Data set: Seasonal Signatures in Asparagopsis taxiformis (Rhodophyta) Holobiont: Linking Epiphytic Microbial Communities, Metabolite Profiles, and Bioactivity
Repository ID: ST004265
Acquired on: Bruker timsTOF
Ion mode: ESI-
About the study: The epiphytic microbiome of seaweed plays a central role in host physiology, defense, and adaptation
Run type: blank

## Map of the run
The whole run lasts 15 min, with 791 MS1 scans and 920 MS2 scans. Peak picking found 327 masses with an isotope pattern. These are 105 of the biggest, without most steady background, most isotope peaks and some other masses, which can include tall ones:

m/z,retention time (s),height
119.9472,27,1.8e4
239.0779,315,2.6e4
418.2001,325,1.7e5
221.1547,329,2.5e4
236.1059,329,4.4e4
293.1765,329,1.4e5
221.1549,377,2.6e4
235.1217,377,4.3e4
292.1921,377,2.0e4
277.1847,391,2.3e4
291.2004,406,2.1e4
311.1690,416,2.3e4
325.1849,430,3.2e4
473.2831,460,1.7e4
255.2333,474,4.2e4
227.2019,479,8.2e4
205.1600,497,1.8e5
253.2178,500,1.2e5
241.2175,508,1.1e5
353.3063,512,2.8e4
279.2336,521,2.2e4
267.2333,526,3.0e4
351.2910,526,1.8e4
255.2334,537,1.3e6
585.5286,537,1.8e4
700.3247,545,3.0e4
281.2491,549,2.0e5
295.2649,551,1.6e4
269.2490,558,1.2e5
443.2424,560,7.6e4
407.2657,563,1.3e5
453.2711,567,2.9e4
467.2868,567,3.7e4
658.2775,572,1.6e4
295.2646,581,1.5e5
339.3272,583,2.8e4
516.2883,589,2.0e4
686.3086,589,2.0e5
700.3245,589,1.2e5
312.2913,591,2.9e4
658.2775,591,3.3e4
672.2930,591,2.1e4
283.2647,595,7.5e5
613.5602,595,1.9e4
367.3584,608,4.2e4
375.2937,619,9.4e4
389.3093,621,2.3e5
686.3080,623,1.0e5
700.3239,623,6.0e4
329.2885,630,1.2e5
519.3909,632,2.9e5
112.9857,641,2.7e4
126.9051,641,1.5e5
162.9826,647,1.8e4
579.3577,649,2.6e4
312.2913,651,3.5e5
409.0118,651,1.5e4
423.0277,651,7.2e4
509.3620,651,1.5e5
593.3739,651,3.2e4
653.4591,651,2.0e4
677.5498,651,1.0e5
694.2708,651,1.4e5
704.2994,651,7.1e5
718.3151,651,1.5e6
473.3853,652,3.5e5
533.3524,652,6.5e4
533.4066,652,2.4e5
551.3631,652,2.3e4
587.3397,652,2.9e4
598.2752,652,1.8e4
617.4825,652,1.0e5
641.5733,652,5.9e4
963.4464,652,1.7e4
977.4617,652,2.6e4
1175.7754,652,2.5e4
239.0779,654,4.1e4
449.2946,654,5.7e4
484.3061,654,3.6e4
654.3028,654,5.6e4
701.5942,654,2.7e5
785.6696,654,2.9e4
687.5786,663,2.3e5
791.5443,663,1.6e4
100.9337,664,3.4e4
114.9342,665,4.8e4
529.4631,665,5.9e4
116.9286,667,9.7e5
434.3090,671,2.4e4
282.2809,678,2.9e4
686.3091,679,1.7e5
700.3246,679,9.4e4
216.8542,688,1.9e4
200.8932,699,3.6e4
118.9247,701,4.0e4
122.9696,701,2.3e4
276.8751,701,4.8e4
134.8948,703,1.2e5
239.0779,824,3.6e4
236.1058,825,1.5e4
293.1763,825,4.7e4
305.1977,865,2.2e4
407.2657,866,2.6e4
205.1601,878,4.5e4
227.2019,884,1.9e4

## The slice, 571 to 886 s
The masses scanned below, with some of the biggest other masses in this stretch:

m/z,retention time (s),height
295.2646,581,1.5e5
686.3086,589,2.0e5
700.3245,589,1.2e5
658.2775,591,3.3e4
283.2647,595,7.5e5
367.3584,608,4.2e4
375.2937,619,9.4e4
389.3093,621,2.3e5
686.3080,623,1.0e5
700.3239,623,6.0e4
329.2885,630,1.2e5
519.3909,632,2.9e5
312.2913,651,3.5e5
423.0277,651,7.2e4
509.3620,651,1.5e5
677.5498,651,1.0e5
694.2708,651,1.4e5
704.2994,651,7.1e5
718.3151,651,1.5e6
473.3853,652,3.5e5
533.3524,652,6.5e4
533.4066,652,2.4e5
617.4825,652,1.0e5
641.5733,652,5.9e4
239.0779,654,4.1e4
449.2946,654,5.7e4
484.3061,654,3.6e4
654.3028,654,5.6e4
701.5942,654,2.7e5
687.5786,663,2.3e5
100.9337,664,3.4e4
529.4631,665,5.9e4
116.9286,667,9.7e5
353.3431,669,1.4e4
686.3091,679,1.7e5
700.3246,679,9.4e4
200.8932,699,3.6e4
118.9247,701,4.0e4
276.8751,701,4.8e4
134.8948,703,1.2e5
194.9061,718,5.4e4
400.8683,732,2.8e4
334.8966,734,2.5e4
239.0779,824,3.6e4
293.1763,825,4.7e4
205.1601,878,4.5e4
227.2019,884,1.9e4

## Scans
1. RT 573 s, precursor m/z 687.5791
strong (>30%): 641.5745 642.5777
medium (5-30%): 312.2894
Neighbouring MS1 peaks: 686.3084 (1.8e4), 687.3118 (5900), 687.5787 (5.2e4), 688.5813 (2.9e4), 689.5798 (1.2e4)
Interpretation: Ion formula probably C40H79O8-. A better scan would help confirm this. (p = 0.85).
Peak formulas, by exact mass: 641.5745 = C39H77O6- (loss of CH2O2)

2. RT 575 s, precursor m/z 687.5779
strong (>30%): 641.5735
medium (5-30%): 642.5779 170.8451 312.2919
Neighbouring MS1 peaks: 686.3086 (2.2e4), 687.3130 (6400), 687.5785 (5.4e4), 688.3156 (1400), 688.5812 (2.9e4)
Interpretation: Ion formula probably C40H79O8-. (p = 0.68).
Peak formulas, by exact mass: 641.5735 = C39H77O6- (loss of CH2O2)

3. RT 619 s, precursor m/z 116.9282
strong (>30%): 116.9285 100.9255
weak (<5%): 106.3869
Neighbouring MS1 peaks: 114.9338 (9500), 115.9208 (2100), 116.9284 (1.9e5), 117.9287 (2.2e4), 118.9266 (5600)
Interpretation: Likely inorganic or metal-containing ion. A better scan would help confirm this. (p = 0.77)

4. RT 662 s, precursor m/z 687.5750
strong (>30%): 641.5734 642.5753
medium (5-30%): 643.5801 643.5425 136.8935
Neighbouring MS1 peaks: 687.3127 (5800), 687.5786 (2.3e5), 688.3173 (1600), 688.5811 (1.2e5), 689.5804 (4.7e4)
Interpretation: Likely inorganic or metal-containing ion. (p = 0.80)

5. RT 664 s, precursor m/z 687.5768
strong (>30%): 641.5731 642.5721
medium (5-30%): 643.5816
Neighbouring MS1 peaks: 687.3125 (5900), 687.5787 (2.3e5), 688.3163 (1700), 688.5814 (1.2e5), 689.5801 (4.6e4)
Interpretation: Likely inorganic or metal-containing ion. (p = 0.80)

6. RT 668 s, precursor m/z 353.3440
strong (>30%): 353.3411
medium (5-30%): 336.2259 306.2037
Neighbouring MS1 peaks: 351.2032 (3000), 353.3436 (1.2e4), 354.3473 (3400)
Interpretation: Ion formula probably C23H45O2-. A better scan would help confirm this.

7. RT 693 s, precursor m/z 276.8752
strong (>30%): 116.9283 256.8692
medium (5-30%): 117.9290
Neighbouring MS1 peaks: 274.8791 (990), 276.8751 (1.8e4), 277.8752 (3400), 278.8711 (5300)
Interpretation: Likely inorganic or metal-containing ion. (p = 0.80)

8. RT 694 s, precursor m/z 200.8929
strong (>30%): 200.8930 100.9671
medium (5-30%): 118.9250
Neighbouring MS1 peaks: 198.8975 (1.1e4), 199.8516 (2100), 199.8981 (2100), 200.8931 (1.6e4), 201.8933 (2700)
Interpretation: Likely inorganic or metal-containing ion. A better scan would help confirm this. (p = 0.78)

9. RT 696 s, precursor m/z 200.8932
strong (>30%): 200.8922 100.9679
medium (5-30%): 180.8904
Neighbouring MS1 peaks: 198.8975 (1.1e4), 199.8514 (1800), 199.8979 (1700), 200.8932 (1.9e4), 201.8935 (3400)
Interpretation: Likely inorganic or metal-containing ion. (p = 0.80)

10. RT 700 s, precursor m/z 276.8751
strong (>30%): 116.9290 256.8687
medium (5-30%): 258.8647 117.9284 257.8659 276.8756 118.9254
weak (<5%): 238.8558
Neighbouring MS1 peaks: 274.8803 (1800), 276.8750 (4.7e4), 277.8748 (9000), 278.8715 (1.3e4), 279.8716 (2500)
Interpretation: Likely inorganic or metal-containing ion. (p = 0.80)

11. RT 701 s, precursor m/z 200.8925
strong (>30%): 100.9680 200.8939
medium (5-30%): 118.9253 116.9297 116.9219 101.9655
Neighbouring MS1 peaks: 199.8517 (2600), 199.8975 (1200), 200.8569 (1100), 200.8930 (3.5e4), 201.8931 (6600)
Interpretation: Likely inorganic or metal-containing ion. A better scan would help confirm this. (p = 0.78)

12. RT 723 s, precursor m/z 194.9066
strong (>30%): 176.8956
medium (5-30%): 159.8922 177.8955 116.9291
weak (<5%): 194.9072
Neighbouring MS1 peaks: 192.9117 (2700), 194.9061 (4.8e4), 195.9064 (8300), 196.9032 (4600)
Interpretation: Likely inorganic or metal-containing ion. (p = 0.80)

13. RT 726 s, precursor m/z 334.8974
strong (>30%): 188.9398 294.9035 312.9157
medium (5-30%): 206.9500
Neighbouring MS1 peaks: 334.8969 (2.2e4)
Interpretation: Likely inorganic or metal-containing ion. (p = 0.80)

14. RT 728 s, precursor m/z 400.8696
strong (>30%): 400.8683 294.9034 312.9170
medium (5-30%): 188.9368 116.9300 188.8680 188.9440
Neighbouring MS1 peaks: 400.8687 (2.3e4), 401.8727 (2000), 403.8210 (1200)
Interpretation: Likely inorganic or metal-containing ion. (p = 0.80)

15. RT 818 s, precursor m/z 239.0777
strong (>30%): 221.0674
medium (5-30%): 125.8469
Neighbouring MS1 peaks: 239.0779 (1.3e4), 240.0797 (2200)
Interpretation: Ion C8H15O8-, likely [M-H]- of C8H16O8; structure open. A better scan would help confirm this. (p = 0.77).
Structure candidates for C8H16O8 [M-H]-, most likely first: 3,4,5,6,7,8-hexahydroxyoctanoic acid, O=C(O)CC(O)C(O)C(O)C(O)C(O)CO, p=0.05; cyclooctane-1,2,3,4,5,6,7,8-octol, OC1C(O)C(O)C(O)C(O)C(O)C(O)C1O, p=0.05; 2,4,5,6,7,8-hexahydroxyoctanoic acid, O=C(O)C(O)CC(O)C(O)C(O)C(O)CO (in silico), p=0.03; not listed, p=0.87
Peak formulas, by exact mass: 221.0674 = C8H13O7- (loss of H2O)

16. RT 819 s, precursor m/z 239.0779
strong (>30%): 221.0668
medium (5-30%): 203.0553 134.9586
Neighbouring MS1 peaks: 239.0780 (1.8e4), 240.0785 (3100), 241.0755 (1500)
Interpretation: Ion C8H15O8-, likely [M-H]- of C8H16O8; structure open. (p = 0.82).
Structure candidates for C8H16O8 [M-H]-, most likely first: 3,4,5,6,7,8-hexahydroxyoctanoic acid, O=C(O)CC(O)C(O)C(O)C(O)C(O)CO, p=0.06; cyclooctane-1,2,3,4,5,6,7,8-octol, OC1C(O)C(O)C(O)C(O)C(O)C(O)C1O, p=0.05; 2,4,5,6,7,8-hexahydroxyoctanoic acid, O=C(O)C(O)CC(O)C(O)C(O)C(O)CO (in silico), p=0.03; not listed, p=0.86
Peak formulas, by exact mass: 203.0553 = C8H11O6- (loss of 2 H2O); 221.0668 = C8H13O7- (loss of H2O)

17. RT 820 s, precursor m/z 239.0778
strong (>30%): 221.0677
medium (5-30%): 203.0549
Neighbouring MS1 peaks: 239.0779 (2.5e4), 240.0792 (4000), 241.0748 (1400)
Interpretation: Ion C8H15O8-, likely [M-H]- of C8H16O8; structure open. A better scan would help confirm this. (p = 0.77).
Structure candidates for C8H16O8 [M-H]-, most likely first: 3,4,5,6,7,8-hexahydroxyoctanoic acid, O=C(O)CC(O)C(O)C(O)C(O)C(O)CO, p=0.05; cyclooctane-1,2,3,4,5,6,7,8-octol, OC1C(O)C(O)C(O)C(O)C(O)C(O)C1O, p=0.05; 2,4,5,6,7,8-hexahydroxyoctanoic acid, O=C(O)C(O)CC(O)C(O)C(O)C(O)CO (in silico), p=0.03; not listed, p=0.87
Peak formulas, by exact mass: 221.0677 = C8H13O7- (loss of H2O)

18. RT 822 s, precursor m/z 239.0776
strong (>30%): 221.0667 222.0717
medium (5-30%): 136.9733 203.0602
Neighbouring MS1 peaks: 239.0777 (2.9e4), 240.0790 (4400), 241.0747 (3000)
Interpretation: Ion C8H15O8-, likely [M-H]- of C8H16O8; structure open. A better scan would help confirm this. (p = 0.78).
Peak formulas, by exact mass: 221.0667 = C8H13O7- (loss of H2O)

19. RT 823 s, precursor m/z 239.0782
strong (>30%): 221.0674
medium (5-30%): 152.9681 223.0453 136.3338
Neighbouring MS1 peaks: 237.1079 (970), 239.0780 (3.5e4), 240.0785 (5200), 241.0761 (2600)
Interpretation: Ion C8H15O8-, likely [M-H]- of C8H16O8; structure open. A better scan would help confirm this. (p = 0.76).
Structure candidates for C8H16O8 [M-H]-, most likely first: 3,4,5,6,7,8-hexahydroxyoctanoic acid, O=C(O)CC(O)C(O)C(O)C(O)C(O)CO, p=0.05; cyclooctane-1,2,3,4,5,6,7,8-octol, OC1C(O)C(O)C(O)C(O)C(O)C(O)C1O, p=0.05; 2,4,5,6,7,8-hexahydroxyoctanoic acid, O=C(O)C(O)CC(O)C(O)C(O)C(O)CO (in silico), p=0.03; not listed, p=0.87
Peak formulas, by exact mass: 221.0674 = C8H13O7- (loss of H2O); 223.0453 = C7H11O8- (loss of CH4)

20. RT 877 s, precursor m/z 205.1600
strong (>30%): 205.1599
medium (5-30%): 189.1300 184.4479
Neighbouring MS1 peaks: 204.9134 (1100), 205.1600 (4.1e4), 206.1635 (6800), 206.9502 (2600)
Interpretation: Composition C14H21O-; not identified further. A better scan would help confirm this.

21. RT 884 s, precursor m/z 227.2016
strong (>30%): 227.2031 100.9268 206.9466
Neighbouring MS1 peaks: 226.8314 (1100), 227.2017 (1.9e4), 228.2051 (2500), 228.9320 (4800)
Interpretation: Ion formula probably C14H27O2-. A better scan would help confirm this.

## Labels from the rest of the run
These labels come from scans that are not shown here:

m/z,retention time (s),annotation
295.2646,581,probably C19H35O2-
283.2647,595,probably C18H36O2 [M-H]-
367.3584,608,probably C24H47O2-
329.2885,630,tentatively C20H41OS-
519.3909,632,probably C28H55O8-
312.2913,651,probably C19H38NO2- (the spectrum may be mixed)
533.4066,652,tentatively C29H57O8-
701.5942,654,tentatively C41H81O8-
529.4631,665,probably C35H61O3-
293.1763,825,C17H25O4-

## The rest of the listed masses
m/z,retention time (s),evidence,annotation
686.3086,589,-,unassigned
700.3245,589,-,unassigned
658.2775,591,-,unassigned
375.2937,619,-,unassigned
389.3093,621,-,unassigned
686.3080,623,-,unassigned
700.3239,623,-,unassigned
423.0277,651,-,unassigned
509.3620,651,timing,probably [M+Cl]- of the molecule that gives 533.4066 (tentatively C27H54O6)
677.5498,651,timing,probably [M+Cl]- of the molecule that gives 701.5942 (tentatively C39H78O6)
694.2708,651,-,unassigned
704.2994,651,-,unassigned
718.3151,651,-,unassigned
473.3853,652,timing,probably [M-H]- of the molecule that gives 533.4066 (tentatively C27H54O6)
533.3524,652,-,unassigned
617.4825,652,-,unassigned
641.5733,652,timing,probably [M-H]- of the molecule that gives 701.5942 (tentatively C39H78O6)
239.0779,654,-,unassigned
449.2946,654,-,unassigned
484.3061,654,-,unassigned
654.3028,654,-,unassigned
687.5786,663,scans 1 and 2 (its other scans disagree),tentatively C40H79O8-
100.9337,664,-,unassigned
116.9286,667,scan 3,probably an inorganic or metal-containing ion
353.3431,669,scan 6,tentatively C23H45O2-
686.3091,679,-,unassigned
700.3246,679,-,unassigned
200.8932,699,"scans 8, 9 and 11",probably an inorganic or metal-containing ion
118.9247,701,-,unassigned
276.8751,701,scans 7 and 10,probably an inorganic or metal-containing ion
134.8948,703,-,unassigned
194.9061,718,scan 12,probably an inorganic or metal-containing ion
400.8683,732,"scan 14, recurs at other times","probably an inorganic or metal-containing ion (perhaps background, or a peak's tail)"
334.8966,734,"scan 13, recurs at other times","probably an inorganic or metal-containing ion (perhaps background, or a peak's tail)"
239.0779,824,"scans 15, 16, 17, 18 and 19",probably C8H16O8 [M-H]-
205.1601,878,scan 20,probably C14H21O-
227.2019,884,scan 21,tentatively C14H27O2-

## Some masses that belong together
- At 652 s, 3 masses probably come from one molecule, C27H54O6: 533.4066 [M+CH3COO]-, 473.3853 [M-H]- and 509.3620 [M+Cl]-.
- At 654 s, 3 masses probably come from one molecule, C39H78O6: 701.5942 [M+CH3COO]-, 641.5733 [M-H]- and 677.5498 [M+Cl]-.